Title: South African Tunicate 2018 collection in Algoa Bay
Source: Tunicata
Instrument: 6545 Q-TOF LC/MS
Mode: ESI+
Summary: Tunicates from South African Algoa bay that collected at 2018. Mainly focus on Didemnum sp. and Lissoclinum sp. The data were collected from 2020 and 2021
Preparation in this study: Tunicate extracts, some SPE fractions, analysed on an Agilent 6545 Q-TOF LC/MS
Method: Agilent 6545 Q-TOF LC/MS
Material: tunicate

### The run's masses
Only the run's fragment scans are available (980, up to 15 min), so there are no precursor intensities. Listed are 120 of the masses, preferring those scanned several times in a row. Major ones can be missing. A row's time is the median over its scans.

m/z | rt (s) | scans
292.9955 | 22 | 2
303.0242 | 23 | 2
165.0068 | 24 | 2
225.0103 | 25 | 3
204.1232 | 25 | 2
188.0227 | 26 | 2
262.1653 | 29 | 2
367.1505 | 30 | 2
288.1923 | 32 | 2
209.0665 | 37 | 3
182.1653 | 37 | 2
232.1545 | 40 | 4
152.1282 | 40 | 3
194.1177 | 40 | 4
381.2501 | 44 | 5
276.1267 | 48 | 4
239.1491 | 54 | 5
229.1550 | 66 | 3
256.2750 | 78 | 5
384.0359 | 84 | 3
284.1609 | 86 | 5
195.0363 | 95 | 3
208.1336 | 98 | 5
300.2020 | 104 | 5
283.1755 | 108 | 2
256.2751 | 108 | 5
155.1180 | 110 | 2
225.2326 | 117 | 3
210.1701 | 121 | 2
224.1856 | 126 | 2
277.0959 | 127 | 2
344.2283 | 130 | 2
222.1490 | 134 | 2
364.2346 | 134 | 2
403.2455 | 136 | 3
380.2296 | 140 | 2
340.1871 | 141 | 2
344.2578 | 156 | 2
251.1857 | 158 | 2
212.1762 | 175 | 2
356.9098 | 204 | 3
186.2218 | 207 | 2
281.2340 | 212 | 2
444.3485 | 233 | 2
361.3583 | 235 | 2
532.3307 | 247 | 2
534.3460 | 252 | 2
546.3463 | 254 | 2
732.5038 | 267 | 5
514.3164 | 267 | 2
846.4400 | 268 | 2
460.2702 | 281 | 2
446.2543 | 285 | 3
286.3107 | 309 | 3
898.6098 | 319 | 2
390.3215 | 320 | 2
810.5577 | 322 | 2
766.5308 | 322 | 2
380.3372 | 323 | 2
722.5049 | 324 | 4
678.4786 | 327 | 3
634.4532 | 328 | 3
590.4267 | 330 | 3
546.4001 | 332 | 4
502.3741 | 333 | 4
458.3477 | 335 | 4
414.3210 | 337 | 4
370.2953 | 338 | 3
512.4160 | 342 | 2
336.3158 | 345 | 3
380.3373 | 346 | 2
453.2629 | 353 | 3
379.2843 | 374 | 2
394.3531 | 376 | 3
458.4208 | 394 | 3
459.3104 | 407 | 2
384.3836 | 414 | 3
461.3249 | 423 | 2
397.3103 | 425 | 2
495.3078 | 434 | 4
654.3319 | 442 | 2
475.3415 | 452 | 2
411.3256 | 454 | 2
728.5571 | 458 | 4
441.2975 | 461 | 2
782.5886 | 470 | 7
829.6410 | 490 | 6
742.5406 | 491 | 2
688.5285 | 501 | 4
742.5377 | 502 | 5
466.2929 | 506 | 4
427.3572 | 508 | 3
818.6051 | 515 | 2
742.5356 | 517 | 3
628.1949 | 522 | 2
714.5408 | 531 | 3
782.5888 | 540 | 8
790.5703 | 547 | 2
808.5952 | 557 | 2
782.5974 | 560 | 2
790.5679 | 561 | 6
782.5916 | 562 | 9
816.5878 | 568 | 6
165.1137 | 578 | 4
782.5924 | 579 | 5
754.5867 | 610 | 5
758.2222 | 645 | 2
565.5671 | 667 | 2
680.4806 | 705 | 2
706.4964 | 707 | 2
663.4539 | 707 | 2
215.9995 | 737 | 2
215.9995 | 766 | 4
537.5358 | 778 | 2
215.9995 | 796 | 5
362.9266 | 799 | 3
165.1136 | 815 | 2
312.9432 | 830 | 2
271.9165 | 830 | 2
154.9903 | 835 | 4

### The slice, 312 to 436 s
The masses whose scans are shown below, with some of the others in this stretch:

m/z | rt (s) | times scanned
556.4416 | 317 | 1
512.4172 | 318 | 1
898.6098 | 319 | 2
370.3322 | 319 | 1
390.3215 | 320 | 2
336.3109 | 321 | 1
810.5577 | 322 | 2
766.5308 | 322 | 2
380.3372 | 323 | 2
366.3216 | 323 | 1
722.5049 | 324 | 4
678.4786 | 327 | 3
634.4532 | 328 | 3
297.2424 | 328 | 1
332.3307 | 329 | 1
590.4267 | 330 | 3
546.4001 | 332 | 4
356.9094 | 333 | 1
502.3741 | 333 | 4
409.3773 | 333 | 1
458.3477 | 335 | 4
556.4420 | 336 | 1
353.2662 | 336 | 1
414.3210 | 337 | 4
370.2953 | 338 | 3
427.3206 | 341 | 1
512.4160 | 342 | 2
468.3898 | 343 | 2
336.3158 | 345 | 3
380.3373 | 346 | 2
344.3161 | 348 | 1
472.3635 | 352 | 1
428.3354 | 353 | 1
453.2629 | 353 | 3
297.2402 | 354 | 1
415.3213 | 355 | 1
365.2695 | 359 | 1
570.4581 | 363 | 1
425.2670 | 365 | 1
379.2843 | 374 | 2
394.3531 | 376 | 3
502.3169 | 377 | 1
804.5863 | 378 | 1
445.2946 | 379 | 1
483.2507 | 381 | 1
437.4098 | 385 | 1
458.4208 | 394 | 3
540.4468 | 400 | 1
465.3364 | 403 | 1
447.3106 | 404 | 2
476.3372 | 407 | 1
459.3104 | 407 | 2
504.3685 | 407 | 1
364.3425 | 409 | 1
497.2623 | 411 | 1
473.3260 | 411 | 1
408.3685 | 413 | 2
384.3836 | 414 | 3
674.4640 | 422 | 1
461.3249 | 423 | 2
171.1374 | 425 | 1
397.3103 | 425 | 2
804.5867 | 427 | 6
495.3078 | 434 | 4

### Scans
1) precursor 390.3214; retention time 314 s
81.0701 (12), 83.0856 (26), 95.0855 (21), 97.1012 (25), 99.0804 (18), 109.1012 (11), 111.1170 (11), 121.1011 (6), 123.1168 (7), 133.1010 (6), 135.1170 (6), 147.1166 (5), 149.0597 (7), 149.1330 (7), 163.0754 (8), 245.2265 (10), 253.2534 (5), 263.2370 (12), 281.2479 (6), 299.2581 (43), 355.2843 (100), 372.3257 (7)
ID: Likely the lipid MG 18:1;O (C21H40O5, [M+NH4]+). Confidence 0.72.
Assigned peaks: m/z 81.0701 C6H9+; m/z 83.0856 C6H11+; m/z 95.0855 C7H11+; m/z 97.1012 C7H13+; m/z 99.0804 C6H11O+; m/z 109.1012 C8H13+; m/z 111.1170 C8H15+; m/z 121.1011 C9H13+; m/z 123.1168 C9H15+; m/z 133.1010 C10H13+; m/z 135.1170 C10H15+; m/z 147.1166 C11H15+; m/z 149.0597 C9H9O2+; m/z 149.1330 C11H17+; m/z 163.0754 C10H11O2+; m/z 245.2265 C18H29+; m/z 253.2534 C17H33O+ (C4H11NO4 lost); m/z 263.2370 C18H31O+; m/z 281.2479 C18H33O2+; m/z 299.2581 C18H35O3+ (C3H9NO2 lost); m/z 355.2843 C21H39O4+ (H2O + NH3 lost)

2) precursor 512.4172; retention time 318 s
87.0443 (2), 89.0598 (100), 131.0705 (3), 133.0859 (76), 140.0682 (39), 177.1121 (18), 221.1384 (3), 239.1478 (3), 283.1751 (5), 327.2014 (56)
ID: C26H58NO8+; most likely C26H54O8 as [M+NH4]+. No structure assigned. Confidence 0.94. Class: Organooxygen compounds.
Assigned peaks: m/z 89.0598 C4H9O2+; m/z 133.0859 C6H13O3+; m/z 177.1121 C8H17O4+; m/z 283.1751 C12H27O7+; m/z 327.2014 C14H31O8+ (C12H27N lost)

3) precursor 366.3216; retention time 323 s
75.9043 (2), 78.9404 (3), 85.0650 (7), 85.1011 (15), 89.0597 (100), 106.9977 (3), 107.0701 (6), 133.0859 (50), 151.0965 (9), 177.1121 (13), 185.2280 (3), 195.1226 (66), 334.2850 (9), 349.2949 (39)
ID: C19H44NO5+; most likely C19H40O5 as [M+NH4]+. No structure assigned. Confidence 0.99. Class: Organooxygen compounds.
Chance of each structure for C19H40O5 [M+NH4]+: 2-[2-[2-(2-undecoxyethoxy)ethoxy]ethoxy]ethanol, CCCCCCCCCCCOCCOCCOCCOCCO 0.49; something else 0.51
Assigned peaks: m/z 85.0650 C5H9O+; m/z 85.1011 C6H13+; m/z 107.0701 C4H11O3+; m/z 151.0965 C6H15O4+; m/z 195.1226 C8H19O5+ (C11H25N lost); m/z 349.2949 C19H41O5+ (NH3 lost)

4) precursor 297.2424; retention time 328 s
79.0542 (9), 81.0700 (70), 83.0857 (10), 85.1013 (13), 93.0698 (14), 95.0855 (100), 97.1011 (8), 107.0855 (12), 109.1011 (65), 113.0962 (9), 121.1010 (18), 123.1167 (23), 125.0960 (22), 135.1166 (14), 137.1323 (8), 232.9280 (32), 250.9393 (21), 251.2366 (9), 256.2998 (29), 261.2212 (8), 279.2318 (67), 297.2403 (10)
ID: The ion is C18H33O3+. Confidence 1.00.
Assigned peaks: m/z 79.0542 C6H7+; m/z 81.0700 C6H9+; m/z 83.0857 C6H11+; m/z 85.1013 C6H13+; m/z 93.0698 C7H9+; m/z 95.0855 C7H11+; m/z 97.1011 C7H13+; m/z 107.0855 C8H11+ (C10H22O3 lost); m/z 109.1011 C8H13+ (C10H20O3 lost); m/z 113.0962 C7H13O+ (C11H20O2 lost); m/z 121.1010 C9H13+ (C9H20O3 lost); m/z 123.1167 C9H15+ (C9H18O3 lost); m/z 125.0960 C8H13O+ (C10H20O2 lost); m/z 135.1166 C10H15+ (C8H18O3 lost); m/z 137.1323 C10H17+ (C8H16O3 lost); m/z 251.2366 C17H31O+ (CH2O2 lost); m/z 261.2212 C18H29O+ (2 H2O lost); m/z 279.2318 C18H31O2+ (H2O lost); m/z 297.2403 C18H33O3+ (precursor)

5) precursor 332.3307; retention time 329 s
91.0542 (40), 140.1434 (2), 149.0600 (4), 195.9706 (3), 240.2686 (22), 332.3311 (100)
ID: Benzyl-dimethyl-tetradecylammonium, CCCCCCCCCCCCCC[N+](C)(C)Cc1ccccc1 or a close isomer (C23H42N, [M]+). Confidence 0.98. Class: Benzene and substituted derivatives.
Assigned peaks: m/z 91.0542 C7H7+; m/z 240.2686 C16H34N+ (C7H8 lost); m/z 332.3311 C23H42N+ (precursor)

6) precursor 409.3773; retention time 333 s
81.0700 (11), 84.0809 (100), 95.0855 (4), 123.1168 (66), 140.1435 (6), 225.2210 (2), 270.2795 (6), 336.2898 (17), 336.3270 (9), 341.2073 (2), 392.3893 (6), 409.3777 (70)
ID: Small ions: 140.1435 C9H18N+, 123.1168 C9H15+, 84.0809 C5H10N+, 81.0700 C6H9+. Possible markers: 84.0809 (lysine or pipecolate immonium). Ranked ion formulas (unconfirmed): C25H49N2O2+ 0.46.

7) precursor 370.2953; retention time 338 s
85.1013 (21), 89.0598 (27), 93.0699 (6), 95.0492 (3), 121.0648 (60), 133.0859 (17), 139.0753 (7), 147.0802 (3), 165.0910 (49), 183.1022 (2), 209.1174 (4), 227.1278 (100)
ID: C21H40NO4+; most likely C21H36O4 as [M+NH4]+. No structure assigned. Confidence 0.99. Class: Phenol ethers.
Chance of each structure for C21H36O4 [M+NH4]+: CCCCCCC(C)(C)c1ccc(OCCOCCOCCO)cc1 0.29; something else 0.71
Assigned peaks: m/z 85.1013 C6H13+; m/z 93.0699 C7H9+; m/z 121.0648 C8H9O+; m/z 139.0753 C8H11O2+; m/z 165.0910 C10H13O2+; m/z 227.1278 C12H19O4+ (C9H21N lost)

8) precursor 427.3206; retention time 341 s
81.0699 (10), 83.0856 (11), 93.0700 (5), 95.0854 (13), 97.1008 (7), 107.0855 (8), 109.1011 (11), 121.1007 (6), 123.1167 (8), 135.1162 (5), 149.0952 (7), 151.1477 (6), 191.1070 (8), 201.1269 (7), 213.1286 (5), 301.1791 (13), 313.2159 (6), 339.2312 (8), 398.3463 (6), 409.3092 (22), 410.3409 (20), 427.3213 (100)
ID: Tentative composition C28H43O3+. Confidence 0.77.
Assigned peaks: m/z 81.0699 C6H9+; m/z 83.0856 C6H11+; m/z 93.0700 C7H9+; m/z 95.0854 C7H11+; m/z 97.1008 C7H13+; m/z 107.0855 C8H11+; m/z 109.1011 C8H13+; m/z 121.1007 C9H13+; m/z 123.1167 C9H15+; m/z 135.1162 C10H15+; m/z 149.0952 C10H13O+; m/z 151.1477 C11H19+; m/z 191.1070 C12H15O2+; m/z 201.1269 C14H17O+; m/z 213.1286 C15H17O+; m/z 301.1791 C19H25O3+ (C9H18 lost); m/z 313.2159 C21H29O2+ (C7H14O lost); m/z 339.2312 C23H31O2+ (C5H12O lost); m/z 409.3092 C28H41O2+ (H2O lost); m/z 427.3213 C28H43O3+ (precursor)

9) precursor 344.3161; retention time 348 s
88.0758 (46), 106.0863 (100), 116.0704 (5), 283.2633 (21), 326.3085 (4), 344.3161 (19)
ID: Likely N,N-bis(2-hydroxyethyl)hexadecanamide, CCCCCCCCCCCCCCCC(=O)N(CCO)CCO or a close isomer (C20H41NO3, [M+H]+). Confidence 0.78. Class: Fatty Acyls.
Assigned peaks: m/z 88.0758 C4H10NO+; m/z 106.0863 C4H12NO2+; m/z 116.0704 C5H10NO2+; m/z 283.2633 C18H35O2+ (C2H7NO lost); m/z 344.3161 C20H42NO3+ (precursor)

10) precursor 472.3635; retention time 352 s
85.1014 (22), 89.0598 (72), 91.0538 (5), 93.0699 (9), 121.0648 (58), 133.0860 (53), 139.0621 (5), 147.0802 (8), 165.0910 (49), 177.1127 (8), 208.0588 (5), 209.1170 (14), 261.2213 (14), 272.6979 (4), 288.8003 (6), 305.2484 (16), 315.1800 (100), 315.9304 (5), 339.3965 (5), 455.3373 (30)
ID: C26H50NO6+; most likely C26H46O6 as [M+NH4]+. No structure assigned. Confidence 0.99. Class: Benzene and substituted derivatives.
Chance of each structure for C26H46O6 [M+NH4]+: CCCCCCCC(C)(C)c1ccc(OCCOCCOCCOCCOCCO)cc1 (in silico) 0.07; CCCCCCCCCCc1ccc(OCCOCCOCCOCCOCCO)cc1 (in silico) 0.06; something else 0.87
Assigned peaks: m/z 85.1014 C6H13+; m/z 91.0538 C7H7+; m/z 93.0699 C7H9+; m/z 121.0648 C8H9O+; m/z 147.0802 C10H11O+; m/z 165.0910 C10H13O2+; m/z 209.1170 C12H17O3+; m/z 315.1800 C16H27O6+ (C10H23N lost); m/z 455.3373 C26H47O6+ (NH3 lost)

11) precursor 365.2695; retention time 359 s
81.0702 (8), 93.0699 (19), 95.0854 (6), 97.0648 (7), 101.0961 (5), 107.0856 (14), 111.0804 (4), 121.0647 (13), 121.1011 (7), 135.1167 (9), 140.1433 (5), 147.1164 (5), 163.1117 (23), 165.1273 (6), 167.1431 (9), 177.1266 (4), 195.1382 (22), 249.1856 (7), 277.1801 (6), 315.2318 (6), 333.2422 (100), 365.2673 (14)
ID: C22H37O4+; most likely C22H36O4 as [M+H]+. No structure assigned. Confidence 0.88.
Assigned peaks: m/z 81.0702 C6H9+; m/z 93.0699 C7H9+; m/z 95.0854 C7H11+; m/z 97.0648 C6H9O+; m/z 101.0961 C6H13O+; m/z 107.0856 C8H11+; m/z 111.0804 C7H11O+; m/z 121.0647 C8H9O+; m/z 121.1011 C9H13+; m/z 135.1167 C10H15+; m/z 147.1164 C11H15+; m/z 163.1117 C11H15O+; m/z 165.1273 C11H17O+; m/z 167.1431 C11H19O+ (C11H18O3 lost); m/z 177.1266 C12H17O+ (C10H20O3 lost); m/z 195.1382 C12H19O2+ (C10H18O2 lost); m/z 249.1856 C16H25O2+ (C6H12O2 lost); m/z 277.1801 C17H25O3+ (C5H12O lost); m/z 315.2318 C21H31O2+; m/z 333.2422 C21H33O3+ (CH4O lost); m/z 365.2673 C22H37O4+ (precursor)

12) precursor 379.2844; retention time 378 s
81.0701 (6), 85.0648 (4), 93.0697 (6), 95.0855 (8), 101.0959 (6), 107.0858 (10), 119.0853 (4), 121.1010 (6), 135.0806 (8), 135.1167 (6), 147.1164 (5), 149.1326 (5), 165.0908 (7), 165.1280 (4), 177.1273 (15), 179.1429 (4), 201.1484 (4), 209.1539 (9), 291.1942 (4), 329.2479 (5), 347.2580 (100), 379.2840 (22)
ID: C23H39O4+; most likely C23H38O4 as [M+H]+. No structure assigned. Confidence 0.84.
Assigned peaks: m/z 81.0701 C6H9+; m/z 93.0697 C7H9+; m/z 95.0855 C7H11+; m/z 101.0959 C6H13O+; m/z 107.0858 C8H11+; m/z 121.1010 C9H13+; m/z 135.0806 C9H11O+; m/z 135.1167 C10H15+; m/z 147.1164 C11H15+; m/z 149.1326 C11H17+; m/z 165.0908 C10H13O2+; m/z 165.1280 C11H17O+; m/z 177.1273 C12H17O+; m/z 179.1429 C12H19O+; m/z 201.1484 C11H21O3+ (C12H18O lost); m/z 209.1539 C13H21O2+ (C10H18O2 lost); m/z 329.2479 C22H33O2+; m/z 347.2580 C22H35O3+ (CH4O lost); m/z 379.2840 C23H39O4+ (precursor)

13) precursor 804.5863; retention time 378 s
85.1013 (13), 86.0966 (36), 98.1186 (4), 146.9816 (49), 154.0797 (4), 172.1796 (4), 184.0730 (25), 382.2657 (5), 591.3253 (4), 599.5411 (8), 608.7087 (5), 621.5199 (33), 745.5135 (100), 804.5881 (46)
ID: Precursor loses C3H9N to 745.5135. Small ions: 86.0966 C5H12N+, 85.1013 C6H13+.

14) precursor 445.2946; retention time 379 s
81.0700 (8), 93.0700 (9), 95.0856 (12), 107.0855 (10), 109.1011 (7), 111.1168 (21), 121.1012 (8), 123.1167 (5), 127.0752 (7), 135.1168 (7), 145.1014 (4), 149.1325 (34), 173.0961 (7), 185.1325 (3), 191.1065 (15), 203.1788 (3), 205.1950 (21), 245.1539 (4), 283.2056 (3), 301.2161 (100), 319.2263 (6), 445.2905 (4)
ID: C27H41O5+; most likely C27H40O5 as [M+H]+. No structure assigned. Confidence 0.80. Class: Prenol lipids.
Chance of each structure for C27H40O5 [M+H]+: CC(C)CC=CC(C)C1CCC2C(=CC(=O)OC3(C)CCC(O)CC3=O)C(=O)CCC21C 0.38; something else 0.62
Assigned peaks: m/z 81.0700 C6H9+; m/z 93.0700 C7H9+; m/z 95.0856 C7H11+; m/z 107.0855 C8H11+; m/z 109.1011 C8H13+; m/z 111.1168 C8H15+; m/z 121.1012 C9H13+; m/z 123.1167 C9H15+; m/z 127.0752 C7H11O2+; m/z 135.1168 C10H15+; m/z 149.1325 C11H17+; m/z 173.0961 C12H13O+; m/z 191.1065 C12H15O2+; m/z 205.1950 C15H25+; m/z 245.1539 C16H21O2+; m/z 301.2161 C20H29O2+ (C7H12O3 lost); m/z 319.2263 C20H31O3+ (C7H10O2 lost); m/z 445.2905 C27H41O5+ (precursor)

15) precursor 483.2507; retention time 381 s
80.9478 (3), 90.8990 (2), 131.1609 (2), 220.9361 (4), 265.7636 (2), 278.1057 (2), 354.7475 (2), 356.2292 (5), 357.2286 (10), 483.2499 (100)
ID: Comes out with scan 14, and together they fit one molecule, C27H40O5, as [M+H]+ there and [M+K]+ here. So this ion is probably C27H40KO5+.

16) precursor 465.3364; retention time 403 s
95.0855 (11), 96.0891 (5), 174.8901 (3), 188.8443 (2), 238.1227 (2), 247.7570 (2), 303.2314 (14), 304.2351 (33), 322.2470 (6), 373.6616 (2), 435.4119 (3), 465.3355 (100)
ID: The ion is C29H46NaO3+. Another ion of the same compound would help confirm this.

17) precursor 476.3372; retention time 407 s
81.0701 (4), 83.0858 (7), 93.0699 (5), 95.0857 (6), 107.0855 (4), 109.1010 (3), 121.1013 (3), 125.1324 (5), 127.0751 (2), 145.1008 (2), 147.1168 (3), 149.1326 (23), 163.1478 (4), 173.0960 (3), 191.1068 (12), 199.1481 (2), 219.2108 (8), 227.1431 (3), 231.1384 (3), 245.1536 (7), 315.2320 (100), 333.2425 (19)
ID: Tentatively Chaxine B, CC(C)C(C)C=CC(C)C1CCC2C(=CC(=O)OC3(C)CCC(O)CC3=O)C(=O)CCC21C or a related isomer (C28H42O5, [M+NH4]+). Confidence 0.51. Class: Prenol lipids.
Chance of each structure for C28H42O5 [M+NH4]+: Chaxine B, CC(C)C(C)C=CC(C)C1CCC2C(=CC(=O)OC3(C)CCC(O)CC3=O)C(=O)CCC21C 0.41; CC(C)C(C)C=CC(C)C1CCC2C(=CC(=O)OC3CCC(C)(O)C(=O)C3)C(=O)CCC21C 0.06; something else 0.53
Assigned peaks: m/z 83.0858 C6H11+; m/z 93.0699 C7H9+; m/z 95.0857 C7H11+; m/z 107.0855 C8H11+; m/z 125.1324 C9H17+; m/z 149.1326 C11H17+; m/z 163.1478 C12H19+; m/z 191.1068 C12H15O2+; m/z 219.2108 C16H27+; m/z 245.1536 C16H21O2+; m/z 315.2320 C21H31O2+ (C7H15NO3 lost); m/z 333.2425 C21H33O3+ (C7H13NO2 lost)

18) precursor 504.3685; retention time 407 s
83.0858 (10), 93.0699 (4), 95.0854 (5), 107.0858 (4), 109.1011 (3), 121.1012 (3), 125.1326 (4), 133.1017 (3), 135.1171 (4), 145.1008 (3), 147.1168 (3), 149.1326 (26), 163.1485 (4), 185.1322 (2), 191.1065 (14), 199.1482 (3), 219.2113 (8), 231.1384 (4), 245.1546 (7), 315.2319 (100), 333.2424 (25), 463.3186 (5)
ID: C30H50NO5+; most likely C30H46O5 as [M+NH4]+. No structure assigned. Confidence 0.88.
Assigned peaks: m/z 83.0858 C6H11+; m/z 93.0699 C7H9+; m/z 95.0854 C7H11+; m/z 107.0858 C8H11+; m/z 125.1326 C9H17+; m/z 135.1171 C10H15+; m/z 149.1326 C11H17+; m/z 191.1065 C12H15O2+; m/z 219.2113 C16H27+; m/z 245.1546 C16H21O2+; m/z 315.2319 C21H31O2+ (C9H19NO3 lost); m/z 333.2424 C21H33O3+ (C9H17NO2 lost)

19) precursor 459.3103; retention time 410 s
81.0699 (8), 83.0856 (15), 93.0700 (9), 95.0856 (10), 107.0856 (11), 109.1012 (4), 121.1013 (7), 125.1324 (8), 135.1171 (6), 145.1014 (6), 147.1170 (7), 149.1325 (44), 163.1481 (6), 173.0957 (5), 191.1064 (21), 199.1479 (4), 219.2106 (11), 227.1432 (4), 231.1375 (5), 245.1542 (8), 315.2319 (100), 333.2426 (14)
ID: Comes out with scan 17, and the two masses fit one molecule, C28H42O5, as [M+NH4]+ there and [M+H]+ here. Tentatively Chaxine B, CC(C)C(C)C=CC(C)C1CCC2C(=CC(=O)OC3(C)CCC(O)CC3=O)C(=O)CCC21C or a related isomer (C28H42O5, [M+H]+). Confidence 0.50. Class: Prenol lipids.
Chance of each structure for C28H42O5 [M+H]+: Chaxine B, CC(C)C(C)C=CC(C)C1CCC2C(=CC(=O)OC3(C)CCC(O)CC3=O)C(=O)CCC21C 0.41; CC(C)C(C)C=CC(C)C1CCC2C(=CC(=O)OC3CCC(C)(O)C(=O)C3)C(=O)CCC21C 0.16; something else 0.43
Assigned peaks: m/z 81.0699 C6H9+; m/z 83.0856 C6H11+; m/z 93.0700 C7H9+; m/z 95.0856 C7H11+; m/z 107.0856 C8H11+; m/z 109.1012 C8H13+; m/z 121.1013 C9H13+; m/z 125.1324 C9H17+; m/z 135.1171 C10H15+; m/z 145.1014 C11H13+; m/z 147.1170 C11H15+; m/z 149.1325 C11H17+; m/z 163.1481 C12H19+; m/z 173.0957 C12H13O+; m/z 191.1064 C12H15O2+; m/z 219.2106 C16H27+; m/z 231.1375 C15H19O2+; m/z 245.1542 C16H21O2+; m/z 315.2319 C21H31O2+ (C7H12O3 lost); m/z 333.2426 C21H33O3+ (C7H10O2 lost)

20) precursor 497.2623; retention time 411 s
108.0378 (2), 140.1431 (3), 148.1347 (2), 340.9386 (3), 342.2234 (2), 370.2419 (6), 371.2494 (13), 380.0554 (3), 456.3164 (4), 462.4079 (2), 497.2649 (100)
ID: Small ions: 140.1431 C9H18N+. Ranked ion formulas (unconfirmed): C32H34FN2O2+ 1.00. If right, neutral C32H33FN2O2, [M+H]+.

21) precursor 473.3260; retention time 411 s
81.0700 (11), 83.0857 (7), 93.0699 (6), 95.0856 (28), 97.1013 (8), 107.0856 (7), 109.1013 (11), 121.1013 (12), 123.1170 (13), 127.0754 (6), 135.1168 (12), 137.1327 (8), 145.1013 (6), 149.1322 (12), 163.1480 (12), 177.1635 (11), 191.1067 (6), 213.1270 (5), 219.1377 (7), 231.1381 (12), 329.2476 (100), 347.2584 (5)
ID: C29H45O5+; most likely C29H44O5 as [M+H]+. No structure assigned. Confidence 0.78. Class: Prenol lipids.
Assigned peaks: m/z 81.0700 C6H9+; m/z 83.0857 C6H11+; m/z 93.0699 C7H9+; m/z 95.0856 C7H11+; m/z 97.1013 C7H13+; m/z 107.0856 C8H11+; m/z 109.1013 C8H13+; m/z 121.1013 C9H13+; m/z 123.1170 C9H15+; m/z 127.0754 C7H11O2+; m/z 135.1168 C10H15+; m/z 137.1327 C10H17+; m/z 145.1013 C11H13+; m/z 149.1322 C11H17+; m/z 163.1480 C12H19+; m/z 177.1635 C13H21+; m/z 191.1067 C12H15O2+; m/z 213.1270 C15H17O+; m/z 219.1377 C14H19O2+; m/z 231.1381 C15H19O2+; m/z 329.2476 C22H33O2+ (C7H12O3 lost); m/z 347.2584 C22H35O3+ (C7H10O2 lost)

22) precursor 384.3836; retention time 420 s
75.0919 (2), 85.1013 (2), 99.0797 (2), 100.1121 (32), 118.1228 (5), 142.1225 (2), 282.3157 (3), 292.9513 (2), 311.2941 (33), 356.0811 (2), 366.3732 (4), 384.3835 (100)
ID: Tentatively Diethylaminoethyl stearate, CCCCCCCCCCCCCCCCCC(=O)OCCN(CC)CC or a related isomer (C24H49NO2, [M+H]+). Confidence 0.51. Class: Fatty Acyls.
Assigned peaks: m/z 85.1013 C6H13+; m/z 99.0797 C6H11O+; m/z 100.1121 C6H14N+; m/z 118.1228 C6H16NO+; m/z 142.1225 C8H16NO+; m/z 282.3157 C19H40N+ (C5H10O2 lost); m/z 311.2941 C20H39O2+ (C4H11N lost); m/z 366.3732 C24H48NO+ (H2O lost); m/z 384.3835 C24H50NO2+ (precursor)

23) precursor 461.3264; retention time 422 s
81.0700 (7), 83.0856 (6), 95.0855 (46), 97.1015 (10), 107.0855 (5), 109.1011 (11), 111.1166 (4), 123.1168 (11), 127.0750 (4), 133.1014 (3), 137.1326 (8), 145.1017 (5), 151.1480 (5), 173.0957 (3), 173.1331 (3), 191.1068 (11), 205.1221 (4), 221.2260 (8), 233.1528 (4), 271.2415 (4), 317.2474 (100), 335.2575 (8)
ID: C28H45O5+; most likely C28H44O5 as [M+H]+. No structure assigned. Confidence 0.81.
Chance of each structure for C28H44O5 [M+H]+: Chaxine D, CC(C)C(C)CCC(C)C1CCC2C(=CC(=O)OC3(C)CCC(O)CC3=O)C(=O)CCC21C 0.37; something else 0.63
Assigned peaks: m/z 81.0700 C6H9+; m/z 83.0856 C6H11+; m/z 95.0855 C7H11+; m/z 97.1015 C7H13+; m/z 107.0855 C8H11+; m/z 109.1011 C8H13+; m/z 111.1166 C8H15+; m/z 123.1168 C9H15+; m/z 137.1326 C10H17+; m/z 145.1017 C11H13+; m/z 151.1480 C11H19+; m/z 191.1068 C12H15O2+; m/z 221.2260 C16H29+; m/z 271.2415 C20H31+ (C8H14O5 lost); m/z 317.2474 C21H33O2+ (C7H12O3 lost); m/z 335.2575 C21H35O3+ (C7H10O2 lost)

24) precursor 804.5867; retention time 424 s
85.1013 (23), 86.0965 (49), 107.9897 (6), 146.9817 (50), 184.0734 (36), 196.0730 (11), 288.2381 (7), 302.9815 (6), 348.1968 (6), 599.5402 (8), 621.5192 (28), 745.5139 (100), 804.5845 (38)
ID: Precursor loses C3H9N to 745.5139. Small ions: 86.0965 C5H12N+, 85.1013 C6H13+.

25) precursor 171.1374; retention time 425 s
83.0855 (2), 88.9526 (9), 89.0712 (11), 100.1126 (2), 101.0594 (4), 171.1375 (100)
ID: Tentative composition C10H19O2+.

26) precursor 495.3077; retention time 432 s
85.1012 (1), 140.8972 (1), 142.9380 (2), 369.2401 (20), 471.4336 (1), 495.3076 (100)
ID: Tentative composition C29H44NaO5+. Another ion of the same compound would help confirm this. Confidence 0.89.

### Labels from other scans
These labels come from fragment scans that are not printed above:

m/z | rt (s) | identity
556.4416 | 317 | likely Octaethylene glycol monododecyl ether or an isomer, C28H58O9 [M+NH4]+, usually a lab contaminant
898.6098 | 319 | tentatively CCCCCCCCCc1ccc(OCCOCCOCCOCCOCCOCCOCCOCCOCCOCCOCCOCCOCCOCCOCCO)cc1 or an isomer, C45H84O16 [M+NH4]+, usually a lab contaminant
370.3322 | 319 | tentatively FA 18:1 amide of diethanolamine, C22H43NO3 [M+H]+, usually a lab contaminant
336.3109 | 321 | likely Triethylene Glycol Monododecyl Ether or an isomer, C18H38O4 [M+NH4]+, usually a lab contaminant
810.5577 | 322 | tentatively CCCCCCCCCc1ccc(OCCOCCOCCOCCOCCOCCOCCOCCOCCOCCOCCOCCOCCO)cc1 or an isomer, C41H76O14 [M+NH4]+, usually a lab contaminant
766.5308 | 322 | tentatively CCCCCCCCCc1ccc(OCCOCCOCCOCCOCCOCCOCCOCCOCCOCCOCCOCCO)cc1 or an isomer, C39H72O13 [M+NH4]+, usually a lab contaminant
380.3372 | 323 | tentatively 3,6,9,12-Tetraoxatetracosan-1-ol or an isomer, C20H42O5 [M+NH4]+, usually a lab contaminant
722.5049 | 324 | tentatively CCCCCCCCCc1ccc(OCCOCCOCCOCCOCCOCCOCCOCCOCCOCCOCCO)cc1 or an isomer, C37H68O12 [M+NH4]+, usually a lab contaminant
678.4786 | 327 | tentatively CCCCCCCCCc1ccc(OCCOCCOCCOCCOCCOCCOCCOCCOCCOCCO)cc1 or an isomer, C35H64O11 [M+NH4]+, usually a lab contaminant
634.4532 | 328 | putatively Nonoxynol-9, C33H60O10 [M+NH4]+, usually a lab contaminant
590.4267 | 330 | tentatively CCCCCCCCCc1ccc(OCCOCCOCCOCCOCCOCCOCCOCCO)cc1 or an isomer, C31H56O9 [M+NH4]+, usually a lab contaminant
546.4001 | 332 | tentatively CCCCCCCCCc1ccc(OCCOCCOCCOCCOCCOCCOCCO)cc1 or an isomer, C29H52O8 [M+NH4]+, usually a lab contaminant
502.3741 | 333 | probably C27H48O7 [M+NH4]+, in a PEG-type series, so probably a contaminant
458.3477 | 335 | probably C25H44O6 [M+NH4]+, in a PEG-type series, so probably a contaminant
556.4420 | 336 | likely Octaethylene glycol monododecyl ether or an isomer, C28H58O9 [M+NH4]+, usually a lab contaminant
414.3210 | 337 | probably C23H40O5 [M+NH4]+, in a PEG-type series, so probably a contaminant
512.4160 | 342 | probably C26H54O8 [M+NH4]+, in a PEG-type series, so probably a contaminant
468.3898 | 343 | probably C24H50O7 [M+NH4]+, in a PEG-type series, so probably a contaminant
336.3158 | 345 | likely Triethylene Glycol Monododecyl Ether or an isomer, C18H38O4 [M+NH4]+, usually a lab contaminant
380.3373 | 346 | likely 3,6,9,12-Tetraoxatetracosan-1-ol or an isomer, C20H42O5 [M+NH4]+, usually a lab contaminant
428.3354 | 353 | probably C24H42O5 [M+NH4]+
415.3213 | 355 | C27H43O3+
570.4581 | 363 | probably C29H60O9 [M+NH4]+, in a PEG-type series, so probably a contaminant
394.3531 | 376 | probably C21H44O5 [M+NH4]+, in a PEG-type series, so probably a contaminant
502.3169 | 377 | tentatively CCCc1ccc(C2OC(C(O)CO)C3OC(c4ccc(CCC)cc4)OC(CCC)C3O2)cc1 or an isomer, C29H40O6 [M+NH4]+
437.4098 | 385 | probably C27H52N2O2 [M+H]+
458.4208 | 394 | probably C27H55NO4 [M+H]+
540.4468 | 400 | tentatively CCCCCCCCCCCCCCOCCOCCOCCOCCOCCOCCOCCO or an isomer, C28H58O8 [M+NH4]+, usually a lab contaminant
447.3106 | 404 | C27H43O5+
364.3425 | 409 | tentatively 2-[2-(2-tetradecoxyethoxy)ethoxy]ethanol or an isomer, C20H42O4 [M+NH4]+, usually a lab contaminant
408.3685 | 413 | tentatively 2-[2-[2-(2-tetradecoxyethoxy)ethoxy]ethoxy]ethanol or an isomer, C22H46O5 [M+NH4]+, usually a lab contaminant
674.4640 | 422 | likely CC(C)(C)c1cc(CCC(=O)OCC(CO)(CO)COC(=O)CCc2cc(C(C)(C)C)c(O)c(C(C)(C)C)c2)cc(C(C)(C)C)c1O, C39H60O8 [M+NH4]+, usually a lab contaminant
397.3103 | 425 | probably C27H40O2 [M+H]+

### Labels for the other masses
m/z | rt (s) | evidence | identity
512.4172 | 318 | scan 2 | probably C26H54O8 [M+NH4]+, in a PEG-type series, so probably a contaminant
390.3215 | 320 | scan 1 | likely MG 18:1;O, C21H40O5 [M+NH4]+
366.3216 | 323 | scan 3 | probably C19H40O5 [M+NH4]+
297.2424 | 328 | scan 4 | C18H33O3+
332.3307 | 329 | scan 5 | Benzyl-dimethyl-tetradecylammonium or an isomer, C23H42N [M]+, usually a lab contaminant
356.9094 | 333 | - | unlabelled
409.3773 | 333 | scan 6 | unlabelled
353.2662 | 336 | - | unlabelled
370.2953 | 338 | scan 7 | probably C21H36O4 [M+NH4]+, in a PEG-type series, so probably a contaminant
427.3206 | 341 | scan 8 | tentatively C28H43O3+
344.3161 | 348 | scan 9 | likely N,N-bis(2-hydroxyethyl)hexadecanamide or an isomer, C20H41NO3 [M+H]+, usually a lab contaminant
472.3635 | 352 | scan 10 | probably C26H46O6 [M+NH4]+
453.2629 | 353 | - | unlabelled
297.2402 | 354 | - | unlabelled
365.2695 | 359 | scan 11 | probably C22H36O4 [M+H]+
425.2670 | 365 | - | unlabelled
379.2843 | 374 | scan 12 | probably C23H38O4 [M+H]+
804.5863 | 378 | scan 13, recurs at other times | unlabelled (perhaps background, or a peak's tail)
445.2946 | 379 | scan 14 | probably C27H40O5 [M+H]+
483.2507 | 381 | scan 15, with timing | probably [M+K]+ of the molecule that gives 445.2946 (C27H40O5)
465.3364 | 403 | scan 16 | probably C29H46NaO3+
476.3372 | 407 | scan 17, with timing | probably [M+NH4]+ of the molecule that gives 459.3104 (tentatively Chaxine B or an isomer)
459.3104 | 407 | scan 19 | tentatively Chaxine B or an isomer, C28H42O5 [M+H]+
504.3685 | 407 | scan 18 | probably C30H46O5 [M+NH4]+
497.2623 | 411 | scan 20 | unlabelled
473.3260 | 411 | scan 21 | probably C29H44O5 [M+H]+
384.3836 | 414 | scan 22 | tentatively Diethylaminoethyl stearate or an isomer, C24H49NO2 [M+H]+, usually a lab contaminant
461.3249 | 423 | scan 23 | probably C28H44O5 [M+H]+
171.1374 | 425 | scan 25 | tentatively C10H19O2+
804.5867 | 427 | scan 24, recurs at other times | unlabelled (perhaps background, or a peak's tail)
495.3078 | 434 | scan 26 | tentatively C29H44NaO5+

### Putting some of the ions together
- At 379 s, 2 masses probably come from one molecule, C27H40O5: 445.2946 [M+H]+ and 483.2507 [M+K]+.
- At 407 s, 2 masses probably come from one molecule, tentatively Chaxine B or an isomer (C28H42O5): 459.3104 [M+H]+ and 476.3372 [M+NH4]+.